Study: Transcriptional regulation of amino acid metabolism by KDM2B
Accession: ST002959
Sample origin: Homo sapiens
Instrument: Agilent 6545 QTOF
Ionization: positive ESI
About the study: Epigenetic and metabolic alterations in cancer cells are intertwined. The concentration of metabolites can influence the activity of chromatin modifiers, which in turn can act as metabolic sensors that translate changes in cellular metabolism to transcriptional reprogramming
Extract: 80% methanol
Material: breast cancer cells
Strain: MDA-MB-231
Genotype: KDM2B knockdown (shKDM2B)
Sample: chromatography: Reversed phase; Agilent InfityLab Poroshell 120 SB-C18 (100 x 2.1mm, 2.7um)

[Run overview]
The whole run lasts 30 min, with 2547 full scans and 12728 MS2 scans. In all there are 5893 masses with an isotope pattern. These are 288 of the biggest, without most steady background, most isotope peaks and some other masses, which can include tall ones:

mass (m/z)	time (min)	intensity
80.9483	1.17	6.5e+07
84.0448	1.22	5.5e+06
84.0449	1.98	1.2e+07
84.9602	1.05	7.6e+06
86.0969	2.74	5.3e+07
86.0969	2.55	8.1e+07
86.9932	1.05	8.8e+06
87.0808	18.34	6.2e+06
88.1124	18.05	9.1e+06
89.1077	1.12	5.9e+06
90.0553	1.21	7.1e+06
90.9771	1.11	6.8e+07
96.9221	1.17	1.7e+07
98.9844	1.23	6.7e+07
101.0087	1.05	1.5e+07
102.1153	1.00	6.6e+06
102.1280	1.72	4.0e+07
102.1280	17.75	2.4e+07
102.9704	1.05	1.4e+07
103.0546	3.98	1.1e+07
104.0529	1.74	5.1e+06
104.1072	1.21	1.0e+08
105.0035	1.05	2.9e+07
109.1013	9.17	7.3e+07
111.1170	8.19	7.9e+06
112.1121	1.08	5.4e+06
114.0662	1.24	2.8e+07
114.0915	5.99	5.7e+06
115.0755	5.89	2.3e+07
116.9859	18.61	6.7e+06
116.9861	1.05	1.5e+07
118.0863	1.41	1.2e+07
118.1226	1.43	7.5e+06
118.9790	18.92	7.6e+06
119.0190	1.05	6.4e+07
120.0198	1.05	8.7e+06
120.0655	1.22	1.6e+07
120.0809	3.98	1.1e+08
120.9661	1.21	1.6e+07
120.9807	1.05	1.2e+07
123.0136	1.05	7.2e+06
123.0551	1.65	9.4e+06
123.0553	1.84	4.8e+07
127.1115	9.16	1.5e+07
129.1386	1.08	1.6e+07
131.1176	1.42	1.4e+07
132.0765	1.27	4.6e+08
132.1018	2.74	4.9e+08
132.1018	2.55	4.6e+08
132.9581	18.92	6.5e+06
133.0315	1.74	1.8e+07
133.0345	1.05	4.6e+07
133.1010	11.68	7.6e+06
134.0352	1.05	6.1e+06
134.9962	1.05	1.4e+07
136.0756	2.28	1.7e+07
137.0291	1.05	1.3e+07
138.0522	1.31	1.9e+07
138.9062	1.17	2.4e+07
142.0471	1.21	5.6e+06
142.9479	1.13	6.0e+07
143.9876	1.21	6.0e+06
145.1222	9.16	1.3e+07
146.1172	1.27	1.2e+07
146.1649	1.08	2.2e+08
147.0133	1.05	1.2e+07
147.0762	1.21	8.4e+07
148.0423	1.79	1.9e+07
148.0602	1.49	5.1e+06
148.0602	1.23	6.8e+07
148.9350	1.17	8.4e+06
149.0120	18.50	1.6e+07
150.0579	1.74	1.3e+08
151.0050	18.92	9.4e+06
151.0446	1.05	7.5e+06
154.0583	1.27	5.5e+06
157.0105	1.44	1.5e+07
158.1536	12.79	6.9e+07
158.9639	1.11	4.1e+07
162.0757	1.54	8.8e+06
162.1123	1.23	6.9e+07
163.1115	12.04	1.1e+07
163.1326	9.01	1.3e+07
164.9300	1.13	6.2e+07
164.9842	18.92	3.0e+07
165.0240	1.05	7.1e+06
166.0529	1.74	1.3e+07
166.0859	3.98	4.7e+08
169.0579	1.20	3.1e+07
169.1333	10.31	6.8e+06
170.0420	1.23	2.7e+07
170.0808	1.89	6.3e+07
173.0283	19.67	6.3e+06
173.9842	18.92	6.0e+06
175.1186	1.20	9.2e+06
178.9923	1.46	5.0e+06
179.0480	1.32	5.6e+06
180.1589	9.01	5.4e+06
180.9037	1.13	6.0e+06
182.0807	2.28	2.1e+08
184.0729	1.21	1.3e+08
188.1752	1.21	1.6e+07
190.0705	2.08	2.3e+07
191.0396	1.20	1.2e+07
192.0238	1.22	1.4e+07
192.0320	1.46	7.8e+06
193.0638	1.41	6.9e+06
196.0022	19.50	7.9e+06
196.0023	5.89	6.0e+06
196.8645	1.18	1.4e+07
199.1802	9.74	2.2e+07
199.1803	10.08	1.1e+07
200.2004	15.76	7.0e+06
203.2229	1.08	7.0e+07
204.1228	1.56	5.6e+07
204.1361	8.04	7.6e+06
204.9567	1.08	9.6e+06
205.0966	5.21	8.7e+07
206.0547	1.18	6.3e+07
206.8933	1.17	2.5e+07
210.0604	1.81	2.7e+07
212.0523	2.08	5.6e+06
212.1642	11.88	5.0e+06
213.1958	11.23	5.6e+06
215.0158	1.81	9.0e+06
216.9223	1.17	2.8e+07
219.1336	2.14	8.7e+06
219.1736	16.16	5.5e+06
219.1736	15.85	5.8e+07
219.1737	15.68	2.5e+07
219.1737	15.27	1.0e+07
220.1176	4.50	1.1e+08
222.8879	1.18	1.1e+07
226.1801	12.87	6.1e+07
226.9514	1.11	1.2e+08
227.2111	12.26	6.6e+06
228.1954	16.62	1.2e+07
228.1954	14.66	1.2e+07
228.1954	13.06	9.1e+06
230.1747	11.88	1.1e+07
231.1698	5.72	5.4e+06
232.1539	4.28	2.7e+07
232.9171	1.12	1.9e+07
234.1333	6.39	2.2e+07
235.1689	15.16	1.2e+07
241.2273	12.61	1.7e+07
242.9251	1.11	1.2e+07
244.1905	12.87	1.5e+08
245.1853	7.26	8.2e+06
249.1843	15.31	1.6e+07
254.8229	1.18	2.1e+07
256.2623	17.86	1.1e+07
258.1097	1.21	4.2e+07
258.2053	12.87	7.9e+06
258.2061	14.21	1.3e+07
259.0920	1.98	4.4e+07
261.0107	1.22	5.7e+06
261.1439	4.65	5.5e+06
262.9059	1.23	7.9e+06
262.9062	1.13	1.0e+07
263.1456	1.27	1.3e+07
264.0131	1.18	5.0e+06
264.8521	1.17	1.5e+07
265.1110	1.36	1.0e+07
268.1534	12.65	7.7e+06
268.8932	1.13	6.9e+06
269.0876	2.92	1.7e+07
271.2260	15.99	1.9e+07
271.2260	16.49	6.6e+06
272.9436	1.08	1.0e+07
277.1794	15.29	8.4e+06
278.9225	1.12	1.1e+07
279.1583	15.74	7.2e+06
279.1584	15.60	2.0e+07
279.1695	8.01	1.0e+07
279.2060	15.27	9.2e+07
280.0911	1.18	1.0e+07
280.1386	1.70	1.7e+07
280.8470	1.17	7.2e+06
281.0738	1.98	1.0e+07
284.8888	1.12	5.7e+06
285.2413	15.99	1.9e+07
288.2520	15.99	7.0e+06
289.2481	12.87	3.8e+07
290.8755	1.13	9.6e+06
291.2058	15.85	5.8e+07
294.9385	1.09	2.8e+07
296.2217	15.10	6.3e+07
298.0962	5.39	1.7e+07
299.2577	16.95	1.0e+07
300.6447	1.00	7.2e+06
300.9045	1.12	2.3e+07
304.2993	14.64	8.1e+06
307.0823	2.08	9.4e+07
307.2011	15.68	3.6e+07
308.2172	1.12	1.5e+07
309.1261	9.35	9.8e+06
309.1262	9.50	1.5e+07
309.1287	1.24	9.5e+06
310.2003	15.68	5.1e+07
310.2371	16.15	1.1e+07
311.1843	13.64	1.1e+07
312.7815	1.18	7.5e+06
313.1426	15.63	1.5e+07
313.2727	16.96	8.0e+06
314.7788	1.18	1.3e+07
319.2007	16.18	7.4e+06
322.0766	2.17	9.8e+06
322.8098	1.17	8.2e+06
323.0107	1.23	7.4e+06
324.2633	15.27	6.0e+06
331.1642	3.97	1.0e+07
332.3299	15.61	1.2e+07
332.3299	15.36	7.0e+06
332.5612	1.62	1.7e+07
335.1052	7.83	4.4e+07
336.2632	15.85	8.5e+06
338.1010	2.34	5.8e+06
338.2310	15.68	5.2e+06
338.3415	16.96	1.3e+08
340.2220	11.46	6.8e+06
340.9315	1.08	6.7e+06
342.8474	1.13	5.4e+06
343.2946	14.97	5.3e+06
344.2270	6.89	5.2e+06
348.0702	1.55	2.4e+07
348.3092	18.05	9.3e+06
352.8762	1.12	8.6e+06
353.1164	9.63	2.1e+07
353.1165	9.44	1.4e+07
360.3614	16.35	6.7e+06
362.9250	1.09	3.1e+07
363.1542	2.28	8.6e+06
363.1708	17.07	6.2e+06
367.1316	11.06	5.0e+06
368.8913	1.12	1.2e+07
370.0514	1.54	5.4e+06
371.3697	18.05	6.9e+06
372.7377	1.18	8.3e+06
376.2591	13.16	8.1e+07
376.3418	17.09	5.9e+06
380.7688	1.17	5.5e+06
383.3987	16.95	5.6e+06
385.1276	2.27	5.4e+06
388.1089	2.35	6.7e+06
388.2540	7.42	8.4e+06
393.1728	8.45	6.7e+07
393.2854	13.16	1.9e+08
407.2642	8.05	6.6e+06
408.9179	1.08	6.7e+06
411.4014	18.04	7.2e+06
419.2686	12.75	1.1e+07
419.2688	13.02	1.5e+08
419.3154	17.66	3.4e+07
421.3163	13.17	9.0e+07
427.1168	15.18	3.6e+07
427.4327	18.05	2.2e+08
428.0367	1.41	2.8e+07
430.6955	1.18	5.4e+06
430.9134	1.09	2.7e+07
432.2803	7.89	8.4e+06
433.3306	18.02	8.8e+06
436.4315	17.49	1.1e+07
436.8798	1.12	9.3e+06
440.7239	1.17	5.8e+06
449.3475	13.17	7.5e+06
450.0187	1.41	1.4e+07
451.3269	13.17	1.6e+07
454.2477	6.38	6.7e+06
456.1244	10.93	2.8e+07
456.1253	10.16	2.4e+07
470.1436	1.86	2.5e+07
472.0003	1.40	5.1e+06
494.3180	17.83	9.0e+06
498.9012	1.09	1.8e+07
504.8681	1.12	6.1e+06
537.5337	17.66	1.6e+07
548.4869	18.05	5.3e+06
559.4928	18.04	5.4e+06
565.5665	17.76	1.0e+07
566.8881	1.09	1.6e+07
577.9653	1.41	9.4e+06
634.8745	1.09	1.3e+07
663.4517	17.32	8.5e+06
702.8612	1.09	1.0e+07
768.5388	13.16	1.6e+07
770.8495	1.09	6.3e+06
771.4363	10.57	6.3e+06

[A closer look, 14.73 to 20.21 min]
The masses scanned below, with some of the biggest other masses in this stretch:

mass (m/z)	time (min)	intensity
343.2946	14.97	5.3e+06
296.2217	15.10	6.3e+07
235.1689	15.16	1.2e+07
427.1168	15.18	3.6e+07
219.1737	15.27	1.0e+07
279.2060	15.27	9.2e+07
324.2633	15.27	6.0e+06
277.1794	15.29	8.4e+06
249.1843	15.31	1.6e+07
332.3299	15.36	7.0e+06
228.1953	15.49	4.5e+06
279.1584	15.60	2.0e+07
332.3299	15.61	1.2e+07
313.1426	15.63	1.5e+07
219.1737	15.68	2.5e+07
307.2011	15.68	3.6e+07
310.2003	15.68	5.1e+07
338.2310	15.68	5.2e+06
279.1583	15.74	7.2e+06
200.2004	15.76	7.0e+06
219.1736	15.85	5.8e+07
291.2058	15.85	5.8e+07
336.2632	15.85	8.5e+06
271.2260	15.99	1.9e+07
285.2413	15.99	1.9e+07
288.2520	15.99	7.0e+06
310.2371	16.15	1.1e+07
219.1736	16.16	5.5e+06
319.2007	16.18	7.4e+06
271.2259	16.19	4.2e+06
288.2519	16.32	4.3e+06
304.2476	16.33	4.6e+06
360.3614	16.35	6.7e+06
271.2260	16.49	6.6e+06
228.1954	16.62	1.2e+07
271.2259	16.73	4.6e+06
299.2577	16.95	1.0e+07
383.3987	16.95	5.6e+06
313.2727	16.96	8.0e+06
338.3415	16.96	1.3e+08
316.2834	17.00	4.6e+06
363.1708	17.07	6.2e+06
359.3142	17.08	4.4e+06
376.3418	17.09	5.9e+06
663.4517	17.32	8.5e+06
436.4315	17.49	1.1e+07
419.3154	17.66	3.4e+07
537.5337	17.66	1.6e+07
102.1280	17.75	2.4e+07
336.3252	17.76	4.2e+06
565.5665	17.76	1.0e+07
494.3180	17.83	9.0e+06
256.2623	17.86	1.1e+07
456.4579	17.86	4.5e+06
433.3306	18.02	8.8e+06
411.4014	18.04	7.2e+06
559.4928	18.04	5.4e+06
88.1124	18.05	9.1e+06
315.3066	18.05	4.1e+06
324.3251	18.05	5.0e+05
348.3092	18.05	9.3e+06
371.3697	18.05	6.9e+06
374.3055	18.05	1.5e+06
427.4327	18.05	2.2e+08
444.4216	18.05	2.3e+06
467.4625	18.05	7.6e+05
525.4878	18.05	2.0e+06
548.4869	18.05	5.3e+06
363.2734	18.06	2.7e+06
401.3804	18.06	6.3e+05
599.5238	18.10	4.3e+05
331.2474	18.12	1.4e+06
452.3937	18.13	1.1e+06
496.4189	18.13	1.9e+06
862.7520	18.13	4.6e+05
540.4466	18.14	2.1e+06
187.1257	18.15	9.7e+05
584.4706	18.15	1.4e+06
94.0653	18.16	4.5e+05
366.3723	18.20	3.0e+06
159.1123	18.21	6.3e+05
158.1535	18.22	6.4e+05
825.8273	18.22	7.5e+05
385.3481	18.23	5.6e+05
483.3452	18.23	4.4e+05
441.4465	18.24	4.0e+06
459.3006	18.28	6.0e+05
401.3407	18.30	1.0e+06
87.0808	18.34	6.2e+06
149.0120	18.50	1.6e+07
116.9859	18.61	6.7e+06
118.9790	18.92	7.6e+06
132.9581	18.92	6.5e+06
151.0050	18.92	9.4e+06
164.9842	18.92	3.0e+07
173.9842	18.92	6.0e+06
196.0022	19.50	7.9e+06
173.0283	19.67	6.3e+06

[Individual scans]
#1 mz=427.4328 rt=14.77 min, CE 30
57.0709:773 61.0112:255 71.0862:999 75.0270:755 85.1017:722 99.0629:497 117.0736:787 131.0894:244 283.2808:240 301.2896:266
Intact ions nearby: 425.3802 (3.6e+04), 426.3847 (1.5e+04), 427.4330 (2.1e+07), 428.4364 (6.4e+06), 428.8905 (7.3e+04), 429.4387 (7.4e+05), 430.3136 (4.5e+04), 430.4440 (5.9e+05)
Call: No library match. No formula scored well. Low-mass fragments fit 85.1017 C6H13+, 71.0862 C5H11+.

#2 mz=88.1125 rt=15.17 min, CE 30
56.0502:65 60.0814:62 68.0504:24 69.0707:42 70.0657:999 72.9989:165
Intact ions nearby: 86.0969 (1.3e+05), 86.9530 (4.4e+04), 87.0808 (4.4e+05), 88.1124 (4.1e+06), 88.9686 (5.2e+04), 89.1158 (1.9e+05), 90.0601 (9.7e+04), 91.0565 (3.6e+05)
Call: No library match. No formula scored well. Low-mass fragments fit 60.0814 C3H10N+.

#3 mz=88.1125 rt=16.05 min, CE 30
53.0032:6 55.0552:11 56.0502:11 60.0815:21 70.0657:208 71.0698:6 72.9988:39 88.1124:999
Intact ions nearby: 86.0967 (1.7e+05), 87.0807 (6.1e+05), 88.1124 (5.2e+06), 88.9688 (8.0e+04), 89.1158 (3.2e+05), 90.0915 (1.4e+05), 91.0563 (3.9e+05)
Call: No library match. No formula scored well. Low-mass fragments fit 60.0815 C3H10N+.

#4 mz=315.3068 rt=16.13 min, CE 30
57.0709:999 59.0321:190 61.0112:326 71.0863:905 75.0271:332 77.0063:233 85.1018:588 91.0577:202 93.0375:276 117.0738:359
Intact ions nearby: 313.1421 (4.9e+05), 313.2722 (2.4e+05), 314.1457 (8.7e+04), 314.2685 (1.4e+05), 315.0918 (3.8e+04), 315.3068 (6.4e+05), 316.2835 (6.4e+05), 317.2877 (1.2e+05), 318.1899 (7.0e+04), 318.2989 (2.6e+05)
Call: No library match. No formula scored well. Low-mass fragments fit 85.1018 C6H13+, 71.0863 C5H11+.

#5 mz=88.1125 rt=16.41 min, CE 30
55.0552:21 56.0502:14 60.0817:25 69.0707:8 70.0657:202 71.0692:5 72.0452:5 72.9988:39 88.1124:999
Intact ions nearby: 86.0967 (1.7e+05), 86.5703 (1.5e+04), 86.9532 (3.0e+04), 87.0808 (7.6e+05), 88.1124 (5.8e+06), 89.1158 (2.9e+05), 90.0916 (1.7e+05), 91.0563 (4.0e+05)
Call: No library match. No formula scored well. Precursor loses C2H4 to 60.0817.

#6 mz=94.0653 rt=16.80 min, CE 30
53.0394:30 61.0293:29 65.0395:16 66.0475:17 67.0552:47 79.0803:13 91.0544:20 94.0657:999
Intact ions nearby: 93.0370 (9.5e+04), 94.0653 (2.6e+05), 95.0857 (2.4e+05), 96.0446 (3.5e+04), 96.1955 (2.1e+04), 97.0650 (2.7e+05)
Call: Tentative composition C6H8N+. Confidence 0.89.
Peaks:
53.0394 C4H5+ loss of C2H3N
65.0395 C5H5+ loss of CH3N
67.0552 C5H7+ loss of HCN
94.0657 C6H8N+ precursor

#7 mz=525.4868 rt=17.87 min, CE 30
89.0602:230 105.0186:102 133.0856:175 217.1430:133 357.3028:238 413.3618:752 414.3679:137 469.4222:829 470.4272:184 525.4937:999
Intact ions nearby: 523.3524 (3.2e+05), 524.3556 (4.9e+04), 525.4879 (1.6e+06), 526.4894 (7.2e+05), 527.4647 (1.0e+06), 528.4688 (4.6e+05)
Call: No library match. No formula scored well. Low-mass fragments fit 105.0186 C3H5O4+, 89.0602 C4H9O2+. Often a marker: 89.0602 (polyethylene glycol unit); isomers are possible.

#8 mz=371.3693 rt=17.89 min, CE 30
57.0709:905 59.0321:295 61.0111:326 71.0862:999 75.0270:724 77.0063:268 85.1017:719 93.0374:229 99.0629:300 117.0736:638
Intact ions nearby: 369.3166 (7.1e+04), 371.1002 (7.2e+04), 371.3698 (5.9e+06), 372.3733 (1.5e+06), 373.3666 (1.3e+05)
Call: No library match. No formula scored well. Low-mass fragments fit 85.1017 C6H13+, 71.0862 C5H11+.

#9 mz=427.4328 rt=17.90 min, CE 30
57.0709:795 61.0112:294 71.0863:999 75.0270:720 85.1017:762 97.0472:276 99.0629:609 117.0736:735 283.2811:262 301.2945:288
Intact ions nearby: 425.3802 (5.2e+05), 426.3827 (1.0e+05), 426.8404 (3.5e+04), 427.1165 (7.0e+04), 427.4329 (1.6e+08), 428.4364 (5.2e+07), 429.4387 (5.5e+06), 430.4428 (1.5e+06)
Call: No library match. No formula scored well. Low-mass fragments fit 85.1017 C6H13+, 71.0863 C5H11+.

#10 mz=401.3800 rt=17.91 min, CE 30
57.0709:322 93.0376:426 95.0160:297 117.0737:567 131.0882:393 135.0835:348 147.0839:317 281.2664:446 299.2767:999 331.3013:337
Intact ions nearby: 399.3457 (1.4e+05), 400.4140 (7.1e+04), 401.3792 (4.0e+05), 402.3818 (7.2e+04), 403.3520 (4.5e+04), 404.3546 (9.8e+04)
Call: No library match. No formula scored well.

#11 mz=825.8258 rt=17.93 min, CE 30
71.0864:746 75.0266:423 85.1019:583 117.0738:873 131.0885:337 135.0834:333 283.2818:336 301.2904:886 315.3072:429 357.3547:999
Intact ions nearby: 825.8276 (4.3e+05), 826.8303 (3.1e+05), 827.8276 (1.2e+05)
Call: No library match. No formula scored well. Low-mass fragments fit 85.1019 C6H13+.

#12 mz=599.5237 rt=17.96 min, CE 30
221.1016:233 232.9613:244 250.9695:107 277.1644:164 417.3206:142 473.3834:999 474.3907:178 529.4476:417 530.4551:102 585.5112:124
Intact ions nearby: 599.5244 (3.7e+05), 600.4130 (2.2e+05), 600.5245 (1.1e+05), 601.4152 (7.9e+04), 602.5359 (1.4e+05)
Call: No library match. No formula scored well.

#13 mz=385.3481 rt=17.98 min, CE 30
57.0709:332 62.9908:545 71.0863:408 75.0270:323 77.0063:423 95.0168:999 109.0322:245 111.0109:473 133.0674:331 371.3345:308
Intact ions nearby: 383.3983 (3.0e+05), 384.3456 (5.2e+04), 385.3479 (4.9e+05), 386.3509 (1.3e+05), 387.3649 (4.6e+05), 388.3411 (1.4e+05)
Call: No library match. No formula scored well. Low-mass fragments fit 71.0863 C5H11+.

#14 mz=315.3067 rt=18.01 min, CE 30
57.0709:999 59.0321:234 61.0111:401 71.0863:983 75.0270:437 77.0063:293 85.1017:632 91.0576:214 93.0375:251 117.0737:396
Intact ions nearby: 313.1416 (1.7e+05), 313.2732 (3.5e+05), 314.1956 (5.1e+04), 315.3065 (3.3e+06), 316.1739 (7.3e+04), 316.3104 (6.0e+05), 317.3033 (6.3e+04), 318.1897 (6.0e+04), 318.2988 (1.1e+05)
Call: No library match. No formula scored well. Low-mass fragments fit 85.1017 C6H13+, 71.0863 C5H11+.

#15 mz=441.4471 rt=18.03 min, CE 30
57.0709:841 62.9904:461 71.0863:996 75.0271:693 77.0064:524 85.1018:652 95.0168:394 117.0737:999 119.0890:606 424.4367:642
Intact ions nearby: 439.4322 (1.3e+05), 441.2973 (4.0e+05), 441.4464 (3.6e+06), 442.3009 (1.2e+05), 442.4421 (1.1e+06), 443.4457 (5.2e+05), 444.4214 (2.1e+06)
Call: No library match. No formula scored well. Low-mass fragments fit 85.1018 C6H13+, 71.0863 C5H11+.

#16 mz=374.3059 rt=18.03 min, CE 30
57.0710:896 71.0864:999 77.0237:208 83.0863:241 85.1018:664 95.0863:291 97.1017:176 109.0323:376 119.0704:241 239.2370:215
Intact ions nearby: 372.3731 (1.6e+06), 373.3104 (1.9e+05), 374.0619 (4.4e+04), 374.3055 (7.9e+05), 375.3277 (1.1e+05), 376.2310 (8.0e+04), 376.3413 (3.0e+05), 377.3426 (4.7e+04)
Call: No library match. No formula scored well. Low-mass fragments fit 119.0704 C5H11O3+, 97.1017 C7H13+, 95.0863 C7H11+, 85.1018 C6H13+, 83.0863 C6H11+, 77.0237 C2H5O3+.

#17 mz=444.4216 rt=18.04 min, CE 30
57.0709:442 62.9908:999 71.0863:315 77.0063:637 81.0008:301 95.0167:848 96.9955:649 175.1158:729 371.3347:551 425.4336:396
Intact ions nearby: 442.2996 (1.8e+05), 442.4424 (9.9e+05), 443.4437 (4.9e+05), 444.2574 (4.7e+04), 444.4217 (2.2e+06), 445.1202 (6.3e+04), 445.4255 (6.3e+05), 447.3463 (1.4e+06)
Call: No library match. No formula scored well. Low-mass fragments fit 71.0863 C5H11+.

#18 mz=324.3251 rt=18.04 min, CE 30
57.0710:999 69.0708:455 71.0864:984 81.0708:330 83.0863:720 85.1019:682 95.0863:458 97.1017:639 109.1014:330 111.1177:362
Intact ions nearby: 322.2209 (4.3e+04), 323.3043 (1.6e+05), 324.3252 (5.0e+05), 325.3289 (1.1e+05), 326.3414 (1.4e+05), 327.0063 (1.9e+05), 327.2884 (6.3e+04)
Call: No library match. No formula scored well. Low-mass fragments fit 111.1177 C8H15+, 109.1014 C8H13+, 97.1017 C7H13+, 95.0863 C7H11+, 85.1019 C6H13+, 83.0863 C6H11+.

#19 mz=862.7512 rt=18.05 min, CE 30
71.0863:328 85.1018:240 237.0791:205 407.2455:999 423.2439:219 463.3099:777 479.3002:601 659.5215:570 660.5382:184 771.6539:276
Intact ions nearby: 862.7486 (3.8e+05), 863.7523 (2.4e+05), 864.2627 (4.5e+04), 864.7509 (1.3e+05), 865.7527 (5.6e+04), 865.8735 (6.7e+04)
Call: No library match. No formula scored well. Low-mass fragments fit 85.1018 C6H13+, 71.0863 C5H11+.

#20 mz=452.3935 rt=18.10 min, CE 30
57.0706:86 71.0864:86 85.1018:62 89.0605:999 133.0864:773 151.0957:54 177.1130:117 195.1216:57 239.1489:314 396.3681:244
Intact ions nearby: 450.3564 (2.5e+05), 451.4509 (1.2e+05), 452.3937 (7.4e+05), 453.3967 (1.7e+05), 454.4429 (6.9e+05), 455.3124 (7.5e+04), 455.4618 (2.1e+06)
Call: Likely CCCCCCCCCCCCCCOCCOCCOCCOCCOCCO or a close isomer (C24H50O6, [M+NH4]+). Confidence 0.72. Class: Organooxygen compounds.
Peaks:
57.0706 C4H9+
71.0864 C5H11+
85.1018 C6H13+
239.1489 C10H23O6+

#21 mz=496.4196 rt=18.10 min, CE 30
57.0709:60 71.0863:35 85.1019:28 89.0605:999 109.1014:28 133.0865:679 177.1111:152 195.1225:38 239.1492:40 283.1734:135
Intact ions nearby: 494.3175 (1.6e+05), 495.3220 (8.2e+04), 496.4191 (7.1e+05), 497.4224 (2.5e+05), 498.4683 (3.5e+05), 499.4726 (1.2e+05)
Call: Likely formula C26H54O7 ([M+NH4]+, ion C26H58NO7+). Confidence 0.90. Class: Organooxygen compounds.
Peaks:
57.0709 C4H9+

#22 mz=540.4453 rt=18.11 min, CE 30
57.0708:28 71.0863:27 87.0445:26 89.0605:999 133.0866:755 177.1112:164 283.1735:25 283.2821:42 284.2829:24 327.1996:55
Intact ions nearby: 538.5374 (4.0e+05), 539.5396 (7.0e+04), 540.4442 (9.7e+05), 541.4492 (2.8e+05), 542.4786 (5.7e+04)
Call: Tentatively CCCCCCCCCCCCCCOCCOCCOCCOCCOCCOCCOCCO or a related isomer (C28H58O8, [M+NH4]+). Confidence 0.59. Class: Organooxygen compounds.

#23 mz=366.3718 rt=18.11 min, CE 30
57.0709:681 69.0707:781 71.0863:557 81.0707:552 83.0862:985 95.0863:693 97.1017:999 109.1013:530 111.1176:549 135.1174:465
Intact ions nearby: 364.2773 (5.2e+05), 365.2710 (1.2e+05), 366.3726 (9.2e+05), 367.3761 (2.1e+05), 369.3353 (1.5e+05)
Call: Likely formula C24H47NO ([M+H]+, ion C24H48NO+). Confidence 0.95. Class: Fatty Acyls.
Peaks:
57.0709 C4H9+
69.0707 C5H9+
71.0863 C5H11+
81.0707 C6H9+
83.0862 C6H11+
95.0863 C7H11+
97.1017 C7H13+
109.1013 C8H13+
111.1176 C8H15+
135.1174 C10H15+

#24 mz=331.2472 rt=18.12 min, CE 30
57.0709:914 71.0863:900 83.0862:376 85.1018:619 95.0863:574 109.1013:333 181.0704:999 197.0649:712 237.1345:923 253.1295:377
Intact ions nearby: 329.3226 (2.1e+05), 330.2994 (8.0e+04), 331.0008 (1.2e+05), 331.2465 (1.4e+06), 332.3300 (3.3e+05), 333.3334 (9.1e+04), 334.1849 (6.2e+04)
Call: Tentative composition C18H35O5+. This spectrum alone may not be enough to confirm it. Some main peaks are unassigned, so the spectrum may be mixed.

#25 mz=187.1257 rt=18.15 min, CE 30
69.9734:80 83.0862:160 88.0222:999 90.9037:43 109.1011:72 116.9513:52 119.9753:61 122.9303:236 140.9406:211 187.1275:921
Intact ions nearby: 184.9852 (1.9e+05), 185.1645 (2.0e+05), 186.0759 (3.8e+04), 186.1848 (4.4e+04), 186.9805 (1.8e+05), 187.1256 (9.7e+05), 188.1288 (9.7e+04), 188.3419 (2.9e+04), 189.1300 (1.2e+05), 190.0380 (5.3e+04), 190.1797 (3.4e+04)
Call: [M+H]+ of C9H18N2S; best candidate, uncertain: 3-cyclohexyl-1,1-dimethylthiourea, CN(C)C(=S)NC1CCCCC1. Confidence 0.62.
Peaks:
83.0862 C6H11+
88.0222 C3H6NS+ loss of C6H13N
109.1011 C8H13+ loss of CH6N2S
187.1275 C9H19N2S+ precursor
Ranked candidates for C9H18N2S [M+H]+:
3-cyclohexyl-1,1-dimethylthiourea, CN(C)C(=S)NC1CCCCC1, p=0.62
not listed, p=0.38

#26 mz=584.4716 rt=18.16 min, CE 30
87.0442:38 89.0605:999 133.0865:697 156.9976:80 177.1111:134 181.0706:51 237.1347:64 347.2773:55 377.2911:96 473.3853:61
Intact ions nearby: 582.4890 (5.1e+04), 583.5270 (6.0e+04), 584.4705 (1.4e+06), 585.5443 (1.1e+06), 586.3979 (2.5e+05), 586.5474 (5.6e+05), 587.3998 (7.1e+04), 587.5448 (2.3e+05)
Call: Tentatively CCCCCCCCCCCCCCOCCOCCOCCOCCOCCOCCOCCOCCO or a related isomer (C30H62O9, [M+NH4]+). Confidence 0.56. Class: Organooxygen compounds.
Peaks:
89.0605 C4H9O2+
133.0865 C6H13O3+
181.0706 C6H13O6+
237.1347 C10H21O6+
473.3853 C27H53O6+

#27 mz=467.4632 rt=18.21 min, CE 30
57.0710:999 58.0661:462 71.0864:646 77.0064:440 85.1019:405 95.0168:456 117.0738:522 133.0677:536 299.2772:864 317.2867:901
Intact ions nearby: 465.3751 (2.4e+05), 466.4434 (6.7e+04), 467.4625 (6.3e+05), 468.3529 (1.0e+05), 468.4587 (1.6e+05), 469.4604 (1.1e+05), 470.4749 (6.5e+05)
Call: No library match. No formula scored well. Low-mass fragments fit 85.1019 C6H13+.

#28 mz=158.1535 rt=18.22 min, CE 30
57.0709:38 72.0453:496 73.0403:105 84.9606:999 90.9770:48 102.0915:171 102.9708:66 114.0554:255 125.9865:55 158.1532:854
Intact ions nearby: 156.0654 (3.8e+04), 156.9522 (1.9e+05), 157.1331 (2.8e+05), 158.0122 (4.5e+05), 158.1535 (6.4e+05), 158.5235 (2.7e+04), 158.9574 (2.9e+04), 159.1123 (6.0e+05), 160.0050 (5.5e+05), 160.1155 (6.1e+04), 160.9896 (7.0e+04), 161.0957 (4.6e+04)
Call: Likely formula C9H19NO ([M+H]+, ion C9H20NO+).

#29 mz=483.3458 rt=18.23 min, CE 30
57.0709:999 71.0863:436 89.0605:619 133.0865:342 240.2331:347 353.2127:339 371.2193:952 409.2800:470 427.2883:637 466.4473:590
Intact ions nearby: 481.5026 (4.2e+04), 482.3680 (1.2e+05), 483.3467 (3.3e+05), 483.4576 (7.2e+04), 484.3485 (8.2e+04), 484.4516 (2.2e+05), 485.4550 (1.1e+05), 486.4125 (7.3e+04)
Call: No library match. No formula scored well. Low-mass fragments fit 133.0865 C6H13O3+, 89.0605 C4H9O2+, 71.0863 C5H11+. Often a marker: 133.0865 (polyethylene glycol unit), 89.0605 (polyethylene glycol unit); isomers are possible.

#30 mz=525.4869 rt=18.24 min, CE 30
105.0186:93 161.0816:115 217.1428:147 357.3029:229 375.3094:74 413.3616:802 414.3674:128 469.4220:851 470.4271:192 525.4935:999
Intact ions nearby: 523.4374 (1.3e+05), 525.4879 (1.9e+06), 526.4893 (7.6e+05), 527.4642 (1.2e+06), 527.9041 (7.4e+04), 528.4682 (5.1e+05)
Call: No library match. No formula scored well. Low-mass fragments fit 161.0816 C7H13O4+, 105.0186 C3H5O4+.

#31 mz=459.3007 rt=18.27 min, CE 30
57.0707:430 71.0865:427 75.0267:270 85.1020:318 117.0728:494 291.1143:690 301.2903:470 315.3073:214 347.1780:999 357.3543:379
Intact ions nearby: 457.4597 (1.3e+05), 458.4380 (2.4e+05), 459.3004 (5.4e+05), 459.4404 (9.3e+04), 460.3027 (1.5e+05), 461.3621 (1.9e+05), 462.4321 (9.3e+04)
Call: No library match. No formula scored well. Low-mass fragments fit 85.1020 C6H13+.

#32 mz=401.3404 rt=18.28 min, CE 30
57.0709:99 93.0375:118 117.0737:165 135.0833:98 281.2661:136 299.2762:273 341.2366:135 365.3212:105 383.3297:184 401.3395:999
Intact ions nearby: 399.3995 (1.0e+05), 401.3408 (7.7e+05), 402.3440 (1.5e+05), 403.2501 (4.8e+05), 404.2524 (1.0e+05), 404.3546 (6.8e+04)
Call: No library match. No formula scored well. Precursor loses 2 H2O to 365.3212.

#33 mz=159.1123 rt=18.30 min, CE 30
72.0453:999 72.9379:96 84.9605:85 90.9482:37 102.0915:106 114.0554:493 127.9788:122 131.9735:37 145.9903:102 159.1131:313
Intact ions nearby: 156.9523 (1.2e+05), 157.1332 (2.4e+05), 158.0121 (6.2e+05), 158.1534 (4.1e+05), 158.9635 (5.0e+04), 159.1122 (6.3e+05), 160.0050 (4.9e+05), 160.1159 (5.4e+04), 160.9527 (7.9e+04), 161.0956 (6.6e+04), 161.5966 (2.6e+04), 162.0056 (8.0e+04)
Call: [M+H]+ of C7H14N2O2; best candidate, uncertain: N,N-dimethylmorpholine-4-carboxamide, CN(C)C(=O)N1CCOCC1. Confidence 0.55.
Peaks:
72.0453 C3H6NO+ loss of C4H9NO
102.0915 C5H12NO+ loss of C2H3NO
114.0554 C5H8NO2+ loss of C2H7N
159.1131 C7H15N2O2+ precursor
Ranked candidates for C7H14N2O2 [M+H]+:
N,N-dimethylmorpholine-4-carboxamide, CN(C)C(=O)N1CCOCC1, p=0.55
not listed, p=0.45

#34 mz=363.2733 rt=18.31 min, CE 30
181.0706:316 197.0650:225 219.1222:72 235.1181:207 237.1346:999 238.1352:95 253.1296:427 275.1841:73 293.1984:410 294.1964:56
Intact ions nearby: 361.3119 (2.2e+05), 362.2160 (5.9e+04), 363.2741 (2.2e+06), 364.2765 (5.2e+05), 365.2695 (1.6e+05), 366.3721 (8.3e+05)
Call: Tentative composition C18H36N4NaO2+. This ion alone may not settle the call. Some main peaks are unassigned, so the spectrum may be mixed.

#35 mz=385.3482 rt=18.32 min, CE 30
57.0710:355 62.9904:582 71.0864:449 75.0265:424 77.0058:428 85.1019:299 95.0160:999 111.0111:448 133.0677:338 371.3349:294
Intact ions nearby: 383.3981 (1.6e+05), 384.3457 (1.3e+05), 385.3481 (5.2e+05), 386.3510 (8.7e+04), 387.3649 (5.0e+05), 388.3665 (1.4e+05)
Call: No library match. No formula scored well. Low-mass fragments fit 85.1019 C6H13+.

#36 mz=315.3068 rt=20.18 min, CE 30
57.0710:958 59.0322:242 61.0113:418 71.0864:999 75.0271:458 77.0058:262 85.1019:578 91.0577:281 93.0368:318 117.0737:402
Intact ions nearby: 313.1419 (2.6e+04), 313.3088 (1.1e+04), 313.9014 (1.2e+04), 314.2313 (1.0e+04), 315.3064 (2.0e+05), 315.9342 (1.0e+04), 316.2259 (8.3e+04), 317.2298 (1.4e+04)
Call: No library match. No formula scored well. Low-mass fragments fit 85.1019 C6H13+.

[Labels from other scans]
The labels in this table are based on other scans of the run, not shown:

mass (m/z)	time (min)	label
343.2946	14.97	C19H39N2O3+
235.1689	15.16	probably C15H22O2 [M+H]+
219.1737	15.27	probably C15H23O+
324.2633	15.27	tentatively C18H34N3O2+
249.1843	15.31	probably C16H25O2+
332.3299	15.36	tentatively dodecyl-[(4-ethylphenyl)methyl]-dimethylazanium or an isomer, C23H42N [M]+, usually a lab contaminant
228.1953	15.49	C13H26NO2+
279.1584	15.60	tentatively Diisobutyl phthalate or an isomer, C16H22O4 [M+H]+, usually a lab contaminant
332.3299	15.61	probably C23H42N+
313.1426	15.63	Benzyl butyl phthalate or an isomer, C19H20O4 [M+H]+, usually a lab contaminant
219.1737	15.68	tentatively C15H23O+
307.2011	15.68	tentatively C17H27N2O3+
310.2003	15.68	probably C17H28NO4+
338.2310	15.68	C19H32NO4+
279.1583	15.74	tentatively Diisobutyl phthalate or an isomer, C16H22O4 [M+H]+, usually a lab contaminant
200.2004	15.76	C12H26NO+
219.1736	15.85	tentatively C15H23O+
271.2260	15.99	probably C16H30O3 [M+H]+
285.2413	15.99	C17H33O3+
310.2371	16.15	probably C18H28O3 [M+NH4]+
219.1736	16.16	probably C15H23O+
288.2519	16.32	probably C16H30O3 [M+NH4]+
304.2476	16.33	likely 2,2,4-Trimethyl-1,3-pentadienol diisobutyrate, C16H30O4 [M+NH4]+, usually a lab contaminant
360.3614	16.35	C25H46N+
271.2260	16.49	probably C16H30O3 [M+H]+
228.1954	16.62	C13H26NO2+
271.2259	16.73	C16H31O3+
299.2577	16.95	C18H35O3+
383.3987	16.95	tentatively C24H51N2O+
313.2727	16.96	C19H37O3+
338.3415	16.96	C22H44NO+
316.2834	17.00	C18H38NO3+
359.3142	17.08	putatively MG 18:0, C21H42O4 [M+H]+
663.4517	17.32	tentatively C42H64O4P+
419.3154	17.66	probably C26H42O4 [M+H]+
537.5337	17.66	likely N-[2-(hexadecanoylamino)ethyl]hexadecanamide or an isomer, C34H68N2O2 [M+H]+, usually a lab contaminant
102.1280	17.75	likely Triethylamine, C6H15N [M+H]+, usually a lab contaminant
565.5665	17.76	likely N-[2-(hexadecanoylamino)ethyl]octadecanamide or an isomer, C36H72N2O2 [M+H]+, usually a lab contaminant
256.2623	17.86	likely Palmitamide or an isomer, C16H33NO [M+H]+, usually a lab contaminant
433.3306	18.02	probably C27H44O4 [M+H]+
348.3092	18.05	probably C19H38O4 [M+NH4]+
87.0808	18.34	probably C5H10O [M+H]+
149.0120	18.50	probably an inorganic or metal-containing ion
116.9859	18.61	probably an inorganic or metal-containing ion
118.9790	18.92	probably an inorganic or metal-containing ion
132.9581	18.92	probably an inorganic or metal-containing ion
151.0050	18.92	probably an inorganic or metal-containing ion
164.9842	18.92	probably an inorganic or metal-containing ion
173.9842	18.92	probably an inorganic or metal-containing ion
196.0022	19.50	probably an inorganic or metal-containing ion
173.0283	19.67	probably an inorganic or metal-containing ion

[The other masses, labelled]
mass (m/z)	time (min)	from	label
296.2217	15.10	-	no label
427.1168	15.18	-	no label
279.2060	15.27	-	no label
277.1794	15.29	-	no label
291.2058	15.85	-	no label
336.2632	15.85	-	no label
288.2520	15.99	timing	probably [M+NH4]+ of the molecule that gives 271.2260 (C16H30O3)
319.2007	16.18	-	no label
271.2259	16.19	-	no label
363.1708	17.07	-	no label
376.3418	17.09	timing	probably [M+NH4]+ of the molecule that gives 359.3142 (putatively MG 18:0)
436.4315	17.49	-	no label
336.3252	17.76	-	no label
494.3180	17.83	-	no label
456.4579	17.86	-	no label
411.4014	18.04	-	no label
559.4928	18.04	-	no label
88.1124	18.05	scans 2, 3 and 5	no label
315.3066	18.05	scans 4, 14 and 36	no label
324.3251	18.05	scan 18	no label
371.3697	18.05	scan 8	no label
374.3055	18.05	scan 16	no label
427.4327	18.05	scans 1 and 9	no label
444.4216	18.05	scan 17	no label
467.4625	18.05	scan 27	no label
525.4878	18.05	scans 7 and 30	no label
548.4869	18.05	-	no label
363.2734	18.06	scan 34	tentatively C18H36N4NaO2+ (the spectrum may be mixed)
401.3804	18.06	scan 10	no label
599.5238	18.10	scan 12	no label
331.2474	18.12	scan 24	tentatively C18H35O5+ (the spectrum may be mixed)
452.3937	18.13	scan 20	likely CCCCCCCCCCCCCCOCCOCCOCCOCCOCCO or an isomer, C24H50O6 [M+NH4]+, usually a lab contaminant
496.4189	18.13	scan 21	probably C26H54O7 [M+NH4]+, in a PEG-type series, so probably a contaminant
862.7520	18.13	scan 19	no label
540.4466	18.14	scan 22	tentatively CCCCCCCCCCCCCCOCCOCCOCCOCCOCCOCCOCCO or an isomer, C28H58O8 [M+NH4]+, usually a lab contaminant
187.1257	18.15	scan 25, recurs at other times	tentatively 3-cyclohexyl-1,1-dimethylthiourea, C9H18N2S [M+H]+ (perhaps background, or a peak's tail)
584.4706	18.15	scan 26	tentatively CCCCCCCCCCCCCCOCCOCCOCCOCCOCCOCCOCCOCCO or an isomer, C30H62O9 [M+NH4]+, usually a lab contaminant
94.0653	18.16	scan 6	tentatively C6H8N+
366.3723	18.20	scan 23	probably C24H47NO [M+H]+
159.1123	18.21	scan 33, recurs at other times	tentatively N,N-dimethylmorpholine-4-carboxamide, C7H14N2O2 [M+H]+ (perhaps background, or a peak's tail)
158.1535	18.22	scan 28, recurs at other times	probably C9H19NO [M+H]+ (perhaps background, or a peak's tail)
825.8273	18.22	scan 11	no label
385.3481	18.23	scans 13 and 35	no label
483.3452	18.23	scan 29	no label
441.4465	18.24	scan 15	no label
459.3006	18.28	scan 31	no label
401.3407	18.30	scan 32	no label

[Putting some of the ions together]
- At 15.99 min, 2 masses probably come from one molecule, C16H30O3: 271.2260 [M+H]+ and 288.2520 [M+NH4]+.
- At 17.08 min, 2 masses probably come from one molecule, putatively MG 18:0 (C21H42O4): 359.3142 [M+H]+ and 376.3418 [M+NH4]+.